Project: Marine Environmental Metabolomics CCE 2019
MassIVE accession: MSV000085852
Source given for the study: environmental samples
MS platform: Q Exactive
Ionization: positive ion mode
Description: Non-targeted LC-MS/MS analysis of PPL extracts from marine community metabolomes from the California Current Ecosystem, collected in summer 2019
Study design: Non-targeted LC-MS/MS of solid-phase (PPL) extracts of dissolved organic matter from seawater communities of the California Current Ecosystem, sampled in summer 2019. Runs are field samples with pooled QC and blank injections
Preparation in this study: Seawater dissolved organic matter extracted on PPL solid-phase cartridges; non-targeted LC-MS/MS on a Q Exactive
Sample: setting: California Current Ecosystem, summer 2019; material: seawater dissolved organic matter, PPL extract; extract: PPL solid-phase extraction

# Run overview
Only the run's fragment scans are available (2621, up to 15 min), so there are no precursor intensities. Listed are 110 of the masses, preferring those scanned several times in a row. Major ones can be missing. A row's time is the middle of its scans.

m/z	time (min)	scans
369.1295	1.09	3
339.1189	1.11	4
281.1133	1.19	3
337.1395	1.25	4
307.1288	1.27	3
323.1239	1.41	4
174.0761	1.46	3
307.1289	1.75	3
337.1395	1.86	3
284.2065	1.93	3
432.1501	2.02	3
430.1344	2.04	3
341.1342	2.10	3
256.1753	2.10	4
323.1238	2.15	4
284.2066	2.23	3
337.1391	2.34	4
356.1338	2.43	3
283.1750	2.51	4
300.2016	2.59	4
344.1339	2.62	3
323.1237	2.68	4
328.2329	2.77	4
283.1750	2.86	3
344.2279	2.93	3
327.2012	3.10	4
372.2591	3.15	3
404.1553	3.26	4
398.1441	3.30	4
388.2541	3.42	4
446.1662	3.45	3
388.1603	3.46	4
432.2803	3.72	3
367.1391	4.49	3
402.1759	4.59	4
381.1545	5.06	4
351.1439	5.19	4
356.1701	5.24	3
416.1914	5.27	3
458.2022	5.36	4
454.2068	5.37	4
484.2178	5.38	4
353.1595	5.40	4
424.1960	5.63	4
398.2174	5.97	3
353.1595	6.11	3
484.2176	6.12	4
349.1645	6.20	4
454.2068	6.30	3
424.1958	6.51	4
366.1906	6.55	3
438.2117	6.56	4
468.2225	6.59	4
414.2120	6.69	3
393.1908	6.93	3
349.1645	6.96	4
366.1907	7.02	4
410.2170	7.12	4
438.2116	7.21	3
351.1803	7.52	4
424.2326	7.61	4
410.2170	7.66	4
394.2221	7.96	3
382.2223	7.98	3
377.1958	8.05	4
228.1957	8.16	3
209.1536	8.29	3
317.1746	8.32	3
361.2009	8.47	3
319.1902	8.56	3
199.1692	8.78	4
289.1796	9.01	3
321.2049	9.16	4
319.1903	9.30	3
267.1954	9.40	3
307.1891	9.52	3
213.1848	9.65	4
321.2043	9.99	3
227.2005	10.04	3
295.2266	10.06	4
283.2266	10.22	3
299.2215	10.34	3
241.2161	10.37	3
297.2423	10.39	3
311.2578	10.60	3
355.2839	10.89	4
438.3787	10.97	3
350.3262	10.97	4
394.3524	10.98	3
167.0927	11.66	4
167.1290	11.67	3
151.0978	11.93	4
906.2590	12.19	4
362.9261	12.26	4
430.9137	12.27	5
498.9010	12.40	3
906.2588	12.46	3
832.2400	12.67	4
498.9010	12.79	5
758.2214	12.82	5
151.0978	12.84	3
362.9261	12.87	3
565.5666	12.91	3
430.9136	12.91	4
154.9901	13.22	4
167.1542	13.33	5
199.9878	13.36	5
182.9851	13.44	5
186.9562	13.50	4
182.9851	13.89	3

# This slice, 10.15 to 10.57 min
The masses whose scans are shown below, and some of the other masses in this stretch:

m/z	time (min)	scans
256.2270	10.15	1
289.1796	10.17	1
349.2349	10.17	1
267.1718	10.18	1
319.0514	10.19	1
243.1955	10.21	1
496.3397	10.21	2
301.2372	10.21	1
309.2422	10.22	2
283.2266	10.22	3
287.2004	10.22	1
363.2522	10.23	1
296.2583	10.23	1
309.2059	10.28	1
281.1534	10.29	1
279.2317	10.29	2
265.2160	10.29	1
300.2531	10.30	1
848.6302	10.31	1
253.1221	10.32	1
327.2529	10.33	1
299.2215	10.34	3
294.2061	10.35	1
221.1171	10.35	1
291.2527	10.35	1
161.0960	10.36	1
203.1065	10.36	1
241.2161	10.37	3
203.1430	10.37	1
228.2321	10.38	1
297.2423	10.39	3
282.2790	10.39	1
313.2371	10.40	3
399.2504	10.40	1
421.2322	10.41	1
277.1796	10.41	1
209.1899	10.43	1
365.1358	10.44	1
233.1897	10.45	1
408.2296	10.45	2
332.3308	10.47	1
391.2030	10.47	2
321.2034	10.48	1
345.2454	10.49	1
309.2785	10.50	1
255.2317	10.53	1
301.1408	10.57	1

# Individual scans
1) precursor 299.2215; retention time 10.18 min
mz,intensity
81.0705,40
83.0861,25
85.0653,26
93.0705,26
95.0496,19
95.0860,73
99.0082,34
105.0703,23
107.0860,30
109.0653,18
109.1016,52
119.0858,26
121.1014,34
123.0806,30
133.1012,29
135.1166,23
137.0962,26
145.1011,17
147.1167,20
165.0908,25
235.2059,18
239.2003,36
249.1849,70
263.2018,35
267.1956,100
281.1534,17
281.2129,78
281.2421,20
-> C17H31O4+; most likely C17H30O4 as [M+H]+. No structure assigned. Estimated probability 0.91.
Peaks: 81.0705 C6H9+ | 83.0861 C6H11+ | 85.0653 C5H9O+ | 93.0705 C7H9+ | 95.0496 C6H7O+ | 95.0860 C7H11+ | 99.0082 C4H3O3+ | 105.0703 C8H9+ | 107.0860 C8H11+ | 109.0653 C7H9O+ | 109.1016 C8H13+ | 119.0858 C9H11+ | 121.1014 C9H13+ | 123.0806 C8H11O+ | 135.1166 C10H15+ | 137.0962 C9H13O+ | 147.1167 C11H15+ | 235.2059 C16H27O+ | 249.1849 C16H25O2+ | 263.2018 C17H27O2+ | 267.1956 C16H27O3+ | 281.2129 C17H29O3+

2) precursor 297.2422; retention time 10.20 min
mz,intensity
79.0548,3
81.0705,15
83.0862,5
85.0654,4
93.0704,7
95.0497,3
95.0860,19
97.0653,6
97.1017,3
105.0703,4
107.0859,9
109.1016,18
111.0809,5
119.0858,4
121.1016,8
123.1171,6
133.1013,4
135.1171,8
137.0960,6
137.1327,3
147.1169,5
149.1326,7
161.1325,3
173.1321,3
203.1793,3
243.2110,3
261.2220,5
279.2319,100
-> The ion is C18H33O3+. Estimated probability 1.00.
Peaks: 81.0705 C6H9+ | 83.0862 C6H11+ | 93.0704 C7H9+ | 95.0860 C7H11+ | 97.0653 C6H9O+ | 105.0703 C8H9+ | 107.0859 C8H11+ | 109.1016 C8H13+ | 111.0809 C7H11O+ | 119.0858 C9H11+ | 121.1016 C9H13+ | 123.1171 C9H15+ | 135.1171 C10H15+ | 137.0960 C9H13O+ | 147.1169 C11H15+ | 149.1326 C11H17+ | 261.2220 C18H29O+ | 279.2319 C18H31O2+

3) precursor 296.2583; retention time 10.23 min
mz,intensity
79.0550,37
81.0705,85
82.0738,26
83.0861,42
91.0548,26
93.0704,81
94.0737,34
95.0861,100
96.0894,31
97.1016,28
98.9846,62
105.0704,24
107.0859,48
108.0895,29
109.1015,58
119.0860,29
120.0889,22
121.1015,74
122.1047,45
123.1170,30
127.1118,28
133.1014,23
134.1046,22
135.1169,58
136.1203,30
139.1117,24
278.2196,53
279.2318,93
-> The ion is C18H34NO2+. Estimated probability 0.99.
Peaks: 79.0550 C6H7+ | 81.0705 C6H9+ | 83.0861 C6H11+ | 91.0548 C7H7+ | 93.0704 C7H9+ | 95.0861 C7H11+ | 97.1016 C7H13+ | 105.0704 C8H9+ | 107.0859 C8H11+ | 109.1015 C8H13+ | 119.0860 C9H11+ | 121.1015 C9H13+ | 123.1170 C9H15+ | 127.1118 C8H15O+ | 135.1169 C10H15+ | 139.1117 C9H15O+ | 279.2318 C18H31O2+

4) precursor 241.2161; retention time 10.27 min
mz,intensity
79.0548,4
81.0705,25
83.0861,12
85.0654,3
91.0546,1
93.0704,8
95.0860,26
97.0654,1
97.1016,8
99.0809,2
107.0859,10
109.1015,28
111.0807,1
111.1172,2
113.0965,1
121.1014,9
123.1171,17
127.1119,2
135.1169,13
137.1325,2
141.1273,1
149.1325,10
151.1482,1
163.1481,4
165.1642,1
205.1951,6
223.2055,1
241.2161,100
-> Level 3: related to FA 20:2, with -C5H8 (-68.0626 Da). That gives C15H28O2 ([M+H]+). The link is tentative.
Peaks: 79.0548 C6H7+ | 81.0705 C6H9+ | 83.0861 C6H11+ | 85.0654 C5H9O+ | 91.0546 C7H7+ | 93.0704 C7H9+ | 95.0860 C7H11+ | 97.0654 C6H9O+ | 97.1016 C7H13+ | 99.0809 C6H11O+ | 107.0859 C8H11+ | 109.1015 C8H13+ | 111.0807 C7H11O+ | 111.1172 C8H15+ | 121.1014 C9H13+ | 123.1171 C9H15+ | 137.1325 C10H17+ | 151.1482 C11H19+ | 163.1481 C12H19+ | 205.1951 C15H25+ | 223.2055 C15H27O+ | 241.2161 precursor

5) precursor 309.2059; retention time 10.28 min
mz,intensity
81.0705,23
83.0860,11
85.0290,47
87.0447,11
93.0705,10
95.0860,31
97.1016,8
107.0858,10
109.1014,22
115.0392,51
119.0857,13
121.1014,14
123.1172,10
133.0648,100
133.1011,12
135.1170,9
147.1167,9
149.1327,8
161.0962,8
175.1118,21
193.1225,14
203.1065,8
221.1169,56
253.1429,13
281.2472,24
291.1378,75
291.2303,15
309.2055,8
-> The ion is C18H29O4+. Estimated probability 1.00.
Peaks: 81.0705 C6H9+ | 83.0860 C6H11+ | 85.0290 C4H5O2+ | 87.0447 C4H7O2+ | 93.0705 C7H9+ | 95.0860 C7H11+ | 97.1016 C7H13+ | 107.0858 C8H11+ | 109.1014 C8H13+ | 115.0392 C5H7O3+ | 119.0857 C9H11+ | 121.1014 C9H13+ | 123.1172 C9H15+ | 133.0648 C9H9O+ | 135.1170 C10H15+ | 147.1167 C11H15+ | 149.1327 C11H17+ | 161.0962 C11H13O+ | 175.1118 C12H15O+ | 193.1225 C12H17O2+ | 221.1169 C13H17O3+ | 309.2055 precursor

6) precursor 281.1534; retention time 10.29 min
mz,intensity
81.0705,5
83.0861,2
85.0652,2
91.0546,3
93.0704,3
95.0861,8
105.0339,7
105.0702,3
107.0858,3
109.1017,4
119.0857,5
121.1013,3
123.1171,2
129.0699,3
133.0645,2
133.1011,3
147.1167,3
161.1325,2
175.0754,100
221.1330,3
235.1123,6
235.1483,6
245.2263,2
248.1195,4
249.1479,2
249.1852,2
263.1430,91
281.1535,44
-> C19H21O2+; most likely C19H20O2 as [M+H]+. No structure assigned. Estimated probability 0.81.
Peaks: 81.0705 C6H9+ | 95.0861 C7H11+ | 105.0339 C7H5O+ | 109.1017 C8H13+ | 119.0857 C9H11+ | 175.0754 C11H11O2+ | 235.1123 C17H15O+ | 235.1483 C18H19+ | 263.1430 C19H19O+ | 281.1535 precursor

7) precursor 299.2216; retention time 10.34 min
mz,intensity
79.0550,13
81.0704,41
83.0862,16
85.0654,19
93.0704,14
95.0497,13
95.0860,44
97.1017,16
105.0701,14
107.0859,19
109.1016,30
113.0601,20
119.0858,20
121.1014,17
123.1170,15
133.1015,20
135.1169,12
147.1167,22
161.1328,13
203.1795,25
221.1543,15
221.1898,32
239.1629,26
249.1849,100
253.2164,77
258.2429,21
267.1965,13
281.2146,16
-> C17H31O4+; most likely C17H30O4 as [M+H]+. No structure assigned. Estimated probability 0.84.
Peaks: 79.0550 C6H7+ | 81.0704 C6H9+ | 83.0862 C6H11+ | 85.0654 C5H9O+ | 93.0704 C7H9+ | 95.0497 C6H7O+ | 95.0860 C7H11+ | 97.1017 C7H13+ | 105.0701 C8H9+ | 107.0859 C8H11+ | 109.1016 C8H13+ | 113.0601 C6H9O2+ | 119.0858 C9H11+ | 121.1014 C9H13+ | 123.1170 C9H15+ | 135.1169 C10H15+ | 147.1167 C11H15+ | 161.1328 C12H17+ | 203.1795 C15H23+ | 221.1543 C14H21O2+ | 221.1898 C15H25O+ | 249.1849 C16H25O2+ | 253.2164 C16H29O2+ | 267.1965 C16H27O3+

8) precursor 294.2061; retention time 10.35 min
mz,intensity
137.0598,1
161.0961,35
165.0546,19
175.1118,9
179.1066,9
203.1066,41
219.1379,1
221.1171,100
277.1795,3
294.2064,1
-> The ion is C17H28NO3+. Estimated probability 1.00.
Peaks: 161.0961 C11H13O+ | 165.0546 C9H9O3+ | 175.1118 C12H15O+ | 179.1066 C11H15O2+ | 221.1171 C13H17O3+ | 294.2064 precursor

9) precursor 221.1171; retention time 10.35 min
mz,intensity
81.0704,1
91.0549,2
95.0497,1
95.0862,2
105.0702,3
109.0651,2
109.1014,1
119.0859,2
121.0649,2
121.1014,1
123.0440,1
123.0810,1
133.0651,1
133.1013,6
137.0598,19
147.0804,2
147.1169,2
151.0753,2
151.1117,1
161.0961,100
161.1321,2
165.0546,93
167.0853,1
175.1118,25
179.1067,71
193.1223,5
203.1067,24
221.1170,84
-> The ion is C13H17O3+. Estimated probability 1.00.
Peaks: 137.0598 C8H9O2+ | 161.0961 C11H13O+ | 165.0546 C9H9O3+ | 175.1118 C12H15O+ | 179.1067 C11H15O2+ | 193.1223 C12H17O2+ | 203.1067 C13H15O2+ | 221.1170 precursor

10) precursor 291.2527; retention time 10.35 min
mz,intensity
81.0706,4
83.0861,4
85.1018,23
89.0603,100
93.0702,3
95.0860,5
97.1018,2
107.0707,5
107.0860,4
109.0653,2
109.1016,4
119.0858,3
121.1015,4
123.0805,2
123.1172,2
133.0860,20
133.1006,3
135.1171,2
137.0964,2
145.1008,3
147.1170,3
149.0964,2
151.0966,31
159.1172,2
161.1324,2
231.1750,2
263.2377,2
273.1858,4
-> C16H35O4+; most likely C16H34O4 as [M+H]+. No structure assigned. Estimated probability 0.95.
Peaks: 85.1018 C6H13+ | 95.0860 C7H11+ | 107.0707 C4H11O3+ | 107.0860 C8H11+ | 109.1016 C8H13+ | 151.0966 C6H15O4+

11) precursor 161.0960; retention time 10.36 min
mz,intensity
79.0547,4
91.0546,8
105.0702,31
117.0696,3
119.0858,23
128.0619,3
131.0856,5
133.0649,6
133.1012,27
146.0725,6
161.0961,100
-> The ion is C11H13O+. Estimated probability 1.00.
Peaks: 79.0547 C6H7+ | 91.0546 C7H7+ | 105.0702 C8H9+ | 117.0696 C9H9+ | 119.0858 C9H11+ | 128.0619 C10H8+• | 131.0856 C10H11+ | 133.0649 C9H9O+ | 146.0725 C10H10O+• | 161.0961 precursor

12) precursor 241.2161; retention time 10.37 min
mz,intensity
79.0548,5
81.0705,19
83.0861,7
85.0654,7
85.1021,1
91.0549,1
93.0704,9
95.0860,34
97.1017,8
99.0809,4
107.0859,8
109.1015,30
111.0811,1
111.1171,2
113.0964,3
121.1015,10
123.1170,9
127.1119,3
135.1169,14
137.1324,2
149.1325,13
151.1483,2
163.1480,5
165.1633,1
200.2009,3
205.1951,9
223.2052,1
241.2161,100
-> C15H29O2+; most likely C15H28O2 as [M+H]+. No structure assigned. Estimated probability 0.89.
Peaks: 79.0548 C6H7+ | 81.0705 C6H9+ | 83.0861 C6H11+ | 85.0654 C5H9O+ | 93.0704 C7H9+ | 95.0860 C7H11+ | 97.1017 C7H13+ | 99.0809 C6H11O+ | 107.0859 C8H11+ | 109.1015 C8H13+ | 111.1171 C8H15+ | 113.0964 C7H13O+ | 121.1015 C9H13+ | 123.1170 C9H15+ | 127.1119 C8H15O+ | 137.1324 C10H17+ | 151.1483 C11H19+ | 163.1480 C12H19+ | 205.1951 C15H25+ | 241.2161 precursor

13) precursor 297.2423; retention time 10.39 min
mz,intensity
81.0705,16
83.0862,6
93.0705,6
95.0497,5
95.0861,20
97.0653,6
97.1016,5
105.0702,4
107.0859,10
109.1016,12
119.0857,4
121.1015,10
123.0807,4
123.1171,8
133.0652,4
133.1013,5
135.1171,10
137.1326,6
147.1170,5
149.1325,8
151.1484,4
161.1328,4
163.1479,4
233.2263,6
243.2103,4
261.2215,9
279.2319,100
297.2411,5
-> The ion is C18H33O3+. Estimated probability 1.00.
Peaks: 81.0705 C6H9+ | 83.0862 C6H11+ | 93.0705 C7H9+ | 95.0497 C6H7O+ | 95.0861 C7H11+ | 97.0653 C6H9O+ | 97.1016 C7H13+ | 107.0859 C8H11+ | 109.1016 C8H13+ | 119.0857 C9H11+ | 121.1015 C9H13+ | 123.1171 C9H15+ | 135.1171 C10H15+ | 137.1326 C10H17+ | 147.1170 C11H15+ | 149.1325 C11H17+ | 161.1328 C12H17+ | 233.2263 C17H29+ | 261.2215 C18H29O+ | 279.2319 C18H31O2+ | 297.2411 precursor

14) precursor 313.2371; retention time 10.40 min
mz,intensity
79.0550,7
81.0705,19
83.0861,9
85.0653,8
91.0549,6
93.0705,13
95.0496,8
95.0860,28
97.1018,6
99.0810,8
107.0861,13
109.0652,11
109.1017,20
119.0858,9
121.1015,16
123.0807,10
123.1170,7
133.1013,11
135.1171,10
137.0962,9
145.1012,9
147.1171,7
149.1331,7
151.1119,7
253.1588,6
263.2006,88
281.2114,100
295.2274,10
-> C18H33O4+; most likely C18H32O4 as [M+H]+. No structure assigned. Estimated probability 0.80.
Peaks: 79.0550 C6H7+ | 81.0705 C6H9+ | 83.0861 C6H11+ | 85.0653 C5H9O+ | 91.0549 C7H7+ | 93.0705 C7H9+ | 95.0496 C6H7O+ | 95.0860 C7H11+ | 97.1018 C7H13+ | 99.0810 C6H11O+ | 107.0861 C8H11+ | 109.0652 C7H9O+ | 109.1017 C8H13+ | 119.0858 C9H11+ | 121.1015 C9H13+ | 123.0807 C8H11O+ | 123.1170 C9H15+ | 135.1171 C10H15+ | 137.0962 C9H13O+ | 147.1171 C11H15+ | 149.1331 C11H17+ | 151.1119 C10H15O+ | 263.2006 C17H27O2+ | 281.2114 C17H29O3+ | 295.2274 C18H31O3+

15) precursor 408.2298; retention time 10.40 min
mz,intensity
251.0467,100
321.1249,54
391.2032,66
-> C22H35NO4P+; most likely C22H31O4P as [M+NH4]+. No structure assigned. Estimated probability 0.94. Class: Organic phosphoric acids and derivatives.
Peaks: 251.0467 C12H12O4P+ | 321.1249 C17H22O4P+ | 391.2032 C22H32O4P+

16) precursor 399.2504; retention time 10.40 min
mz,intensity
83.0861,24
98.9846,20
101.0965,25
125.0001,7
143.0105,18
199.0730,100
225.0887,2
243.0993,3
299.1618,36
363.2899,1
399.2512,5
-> [M+H]+, C18H39O7P, CCCCOCCOP(=O)(OCCOCCCC)OCCOCCCC, Tri(butoxyethyl)phosphate [level 2].
Peaks: 83.0861 C6H11+ | 98.9846 H4O4P+ | 101.0965 C6H13O+ | 125.0001 C2H6O4P+ | 143.0105 C2H8O5P+ | 199.0730 C6H16O5P+ | 225.0887 C8H18O5P+ | 243.0993 C8H20O6P+ | 299.1618 C12H28O6P+ | 399.2512 precursor

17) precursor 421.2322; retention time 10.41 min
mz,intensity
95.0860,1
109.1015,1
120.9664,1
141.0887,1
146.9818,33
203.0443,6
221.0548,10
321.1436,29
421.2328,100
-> Comes out with scan 16, and together they fit one molecule, C18H39O7P, as [M+H]+ there and [M+Na]+ here. So this ion is probably C18H39NaO7P+.
Structure candidates for C18H39O7P [M+Na]+, most likely first: Tri(butoxyethyl)phosphate, CCCCOCCOP(=O)(OCCOCCCC)OCCOCCCC (0.17) | none of these (0.83)
Peaks: 141.0887 C6H14NaO2+ | 146.9818 C2H5NaO4P+ | 203.0443 C6H13NaO4P+ | 221.0548 C6H15NaO5P+ | 321.1436 C12H27NaO6P+ | 421.2328 precursor

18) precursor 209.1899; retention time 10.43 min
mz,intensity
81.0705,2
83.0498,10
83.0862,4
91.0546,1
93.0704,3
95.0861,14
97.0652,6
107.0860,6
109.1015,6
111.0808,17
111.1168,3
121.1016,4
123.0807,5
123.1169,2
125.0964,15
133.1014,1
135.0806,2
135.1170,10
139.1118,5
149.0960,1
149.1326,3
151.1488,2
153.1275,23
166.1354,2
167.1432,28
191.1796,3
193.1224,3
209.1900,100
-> The ion is C14H25O+. Estimated probability 1.00.
Peaks: 81.0705 C6H9+ | 83.0498 C5H7O+ | 83.0862 C6H11+ | 91.0546 C7H7+ | 93.0704 C7H9+ | 95.0861 C7H11+ | 97.0652 C6H9O+ | 107.0860 C8H11+ | 109.1015 C8H13+ | 111.0808 C7H11O+ | 111.1168 C8H15+ | 121.1016 C9H13+ | 123.0807 C8H11O+ | 123.1169 C9H15+ | 125.0964 C8H13O+ | 135.1170 C10H15+ | 139.1118 C9H15O+ | 149.1326 C11H17+ | 151.1488 C11H19+ | 153.1275 C10H17O+ | 167.1432 C11H19O+ | 191.1796 C14H23+ | 209.1900 precursor

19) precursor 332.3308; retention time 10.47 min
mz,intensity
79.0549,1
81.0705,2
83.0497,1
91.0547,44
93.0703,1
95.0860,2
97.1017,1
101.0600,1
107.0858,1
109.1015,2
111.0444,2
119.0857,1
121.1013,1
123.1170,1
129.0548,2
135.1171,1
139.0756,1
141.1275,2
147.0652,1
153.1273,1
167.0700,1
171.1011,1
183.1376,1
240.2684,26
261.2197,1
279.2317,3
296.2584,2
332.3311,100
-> [M]+ of C23H42N: Benzyl-dimethyl-tetradecylammonium, CCCCCCCCCCCCCC[N+](C)(C)Cc1ccccc1, or an isomer much like it. Estimated probability 0.93.
Peaks: 81.0705 C6H9+ | 91.0547 C7H7+ | 240.2684 C16H34N+ | 332.3311 precursor

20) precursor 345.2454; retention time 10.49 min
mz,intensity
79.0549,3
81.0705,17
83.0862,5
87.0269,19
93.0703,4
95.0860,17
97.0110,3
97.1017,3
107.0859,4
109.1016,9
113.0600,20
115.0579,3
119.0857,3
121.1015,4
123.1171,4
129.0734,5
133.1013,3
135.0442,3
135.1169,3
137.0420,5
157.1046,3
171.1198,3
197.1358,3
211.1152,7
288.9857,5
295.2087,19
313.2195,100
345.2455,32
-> Losses from the precursor: CH4O to 313.2195. Candidate ion formulas, none certain: C19H37O3S+, score 0.84. Under C19H37O3S+: assigned ions: 313.2195 C18H33O2S+, 137.0420 C8H9S+, 129.0734 C7H13S+, 123.1171 C9H15+, 121.1015 C9H13+, 113.0600 C6H9O2+, 109.1016 C8H13+, 95.0860 C7H11+, 93.0703 C7H9+, 87.0269 C4H7S+, 83.0862 C6H11+, 81.0705 C6H9+. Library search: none.

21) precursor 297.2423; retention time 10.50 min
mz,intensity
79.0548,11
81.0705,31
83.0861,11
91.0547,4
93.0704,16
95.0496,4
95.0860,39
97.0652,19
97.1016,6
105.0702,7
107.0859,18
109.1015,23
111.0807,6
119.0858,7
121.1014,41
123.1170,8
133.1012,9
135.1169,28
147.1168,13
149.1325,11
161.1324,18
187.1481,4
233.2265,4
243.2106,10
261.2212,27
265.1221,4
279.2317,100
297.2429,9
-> The ion is C18H33O3+. Estimated probability 1.00.
Peaks: 79.0548 C6H7+ | 81.0705 C6H9+ | 83.0861 C6H11+ | 91.0547 C7H7+ | 93.0704 C7H9+ | 95.0496 C6H7O+ | 95.0860 C7H11+ | 97.0652 C6H9O+ | 97.1016 C7H13+ | 105.0702 C8H9+ | 107.0859 C8H11+ | 109.1015 C8H13+ | 111.0807 C7H11O+ | 119.0858 C9H11+ | 121.1014 C9H13+ | 123.1170 C9H15+ | 135.1169 C10H15+ | 147.1168 C11H15+ | 149.1325 C11H17+ | 161.1324 C12H17+ | 233.2265 C17H29+ | 243.2106 C18H27+ | 261.2212 C18H29O+ | 279.2317 C18H31O2+ | 297.2429 precursor

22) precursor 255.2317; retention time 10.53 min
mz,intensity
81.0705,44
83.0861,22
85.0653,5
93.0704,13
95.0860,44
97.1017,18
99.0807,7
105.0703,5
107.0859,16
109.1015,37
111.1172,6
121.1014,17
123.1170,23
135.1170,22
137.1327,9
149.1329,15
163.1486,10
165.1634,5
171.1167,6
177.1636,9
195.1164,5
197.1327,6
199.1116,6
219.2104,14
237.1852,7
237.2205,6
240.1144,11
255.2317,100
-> The ion is C16H31O2+. Estimated probability 1.00.
Peaks: 81.0705 C6H9+ | 83.0861 C6H11+ | 85.0653 C5H9O+ | 93.0704 C7H9+ | 95.0860 C7H11+ | 97.1017 C7H13+ | 99.0807 C6H11O+ | 105.0703 C8H9+ | 107.0859 C8H11+ | 109.1015 C8H13+ | 111.1172 C8H15+ | 121.1014 C9H13+ | 123.1170 C9H15+ | 135.1170 C10H15+ | 137.1327 C10H17+ | 165.1634 C12H21+ | 177.1636 C13H21+ | 255.2317 precursor

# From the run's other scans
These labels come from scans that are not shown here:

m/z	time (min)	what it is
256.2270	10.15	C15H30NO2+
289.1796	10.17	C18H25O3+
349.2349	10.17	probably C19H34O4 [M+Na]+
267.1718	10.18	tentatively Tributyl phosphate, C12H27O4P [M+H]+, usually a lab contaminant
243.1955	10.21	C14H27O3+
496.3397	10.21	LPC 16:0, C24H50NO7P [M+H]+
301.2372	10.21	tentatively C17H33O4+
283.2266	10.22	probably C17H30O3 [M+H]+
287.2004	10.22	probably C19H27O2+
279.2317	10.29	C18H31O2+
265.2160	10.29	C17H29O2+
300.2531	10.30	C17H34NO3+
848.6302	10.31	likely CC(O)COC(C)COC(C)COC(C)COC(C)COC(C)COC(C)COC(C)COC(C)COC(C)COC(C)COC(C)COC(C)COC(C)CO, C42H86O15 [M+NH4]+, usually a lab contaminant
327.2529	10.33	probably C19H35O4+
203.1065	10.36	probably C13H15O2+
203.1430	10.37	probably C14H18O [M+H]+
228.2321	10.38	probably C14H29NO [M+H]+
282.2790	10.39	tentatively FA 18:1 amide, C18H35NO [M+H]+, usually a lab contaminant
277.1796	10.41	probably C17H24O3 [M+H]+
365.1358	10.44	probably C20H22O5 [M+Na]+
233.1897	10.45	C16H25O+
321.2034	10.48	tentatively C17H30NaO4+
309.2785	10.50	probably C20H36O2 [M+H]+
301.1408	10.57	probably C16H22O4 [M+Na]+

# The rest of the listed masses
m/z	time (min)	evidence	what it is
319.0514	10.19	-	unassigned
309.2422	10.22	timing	probably [M+H-H2O]+ of the molecule that gives 349.2349 (C19H34O4)
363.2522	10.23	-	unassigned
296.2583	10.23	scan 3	C18H34NO2+
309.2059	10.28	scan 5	C18H29O4+
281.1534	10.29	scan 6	probably C19H20O2 [M+H]+
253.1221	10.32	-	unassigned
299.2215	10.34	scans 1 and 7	probably C17H30O4 [M+H]+
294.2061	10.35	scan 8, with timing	probably [M+NH4]+ of the molecule that gives 277.1796 (C17H24O3)
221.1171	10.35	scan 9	C13H17O3+
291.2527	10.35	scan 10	probably C16H34O4 [M+H]+
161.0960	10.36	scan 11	C11H13O+
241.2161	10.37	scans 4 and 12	probably C15H28O2 [M+H]+
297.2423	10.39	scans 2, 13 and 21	C18H33O3+
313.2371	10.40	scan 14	probably C18H32O4 [M+H]+
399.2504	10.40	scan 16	putatively Tri(butoxyethyl)phosphate, C18H39O7P [M+H]+, usually a lab contaminant
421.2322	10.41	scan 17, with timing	probably [M+Na]+ of the molecule that gives 399.2504 (putatively Tri(butoxyethyl)phosphate), usually a lab contaminant
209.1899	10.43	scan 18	C14H25O+
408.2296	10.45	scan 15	probably C22H31O4P [M+NH4]+
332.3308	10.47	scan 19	Benzyl-dimethyl-tetradecylammonium or an isomer, C23H42N [M]+, usually a lab contaminant
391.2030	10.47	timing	probably [M+H]+ of the molecule that gives 408.2296 (C22H31O4P)
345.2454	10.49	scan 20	unassigned
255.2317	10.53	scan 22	C16H31O2+

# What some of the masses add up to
- At 10.17 min, 2 masses probably come from one molecule, C19H34O4: 349.2349 [M+Na]+ and 309.2422 [M+H-H2O]+.
- At 10.40 min, 2 masses probably come from one molecule, putatively Tri(butoxyethyl)phosphate (C18H39O7P), usually a lab contaminant: 399.2504 [M+H]+ and 421.2322 [M+Na]+.
- At 10.41 min, 2 masses probably come from one molecule, C17H24O3: 277.1796 [M+H]+ and 294.2061 [M+NH4]+.
- At 10.45 min, 2 masses probably come from one molecule, C22H31O4P: 408.2296 [M+NH4]+ and 391.2030 [M+H]+.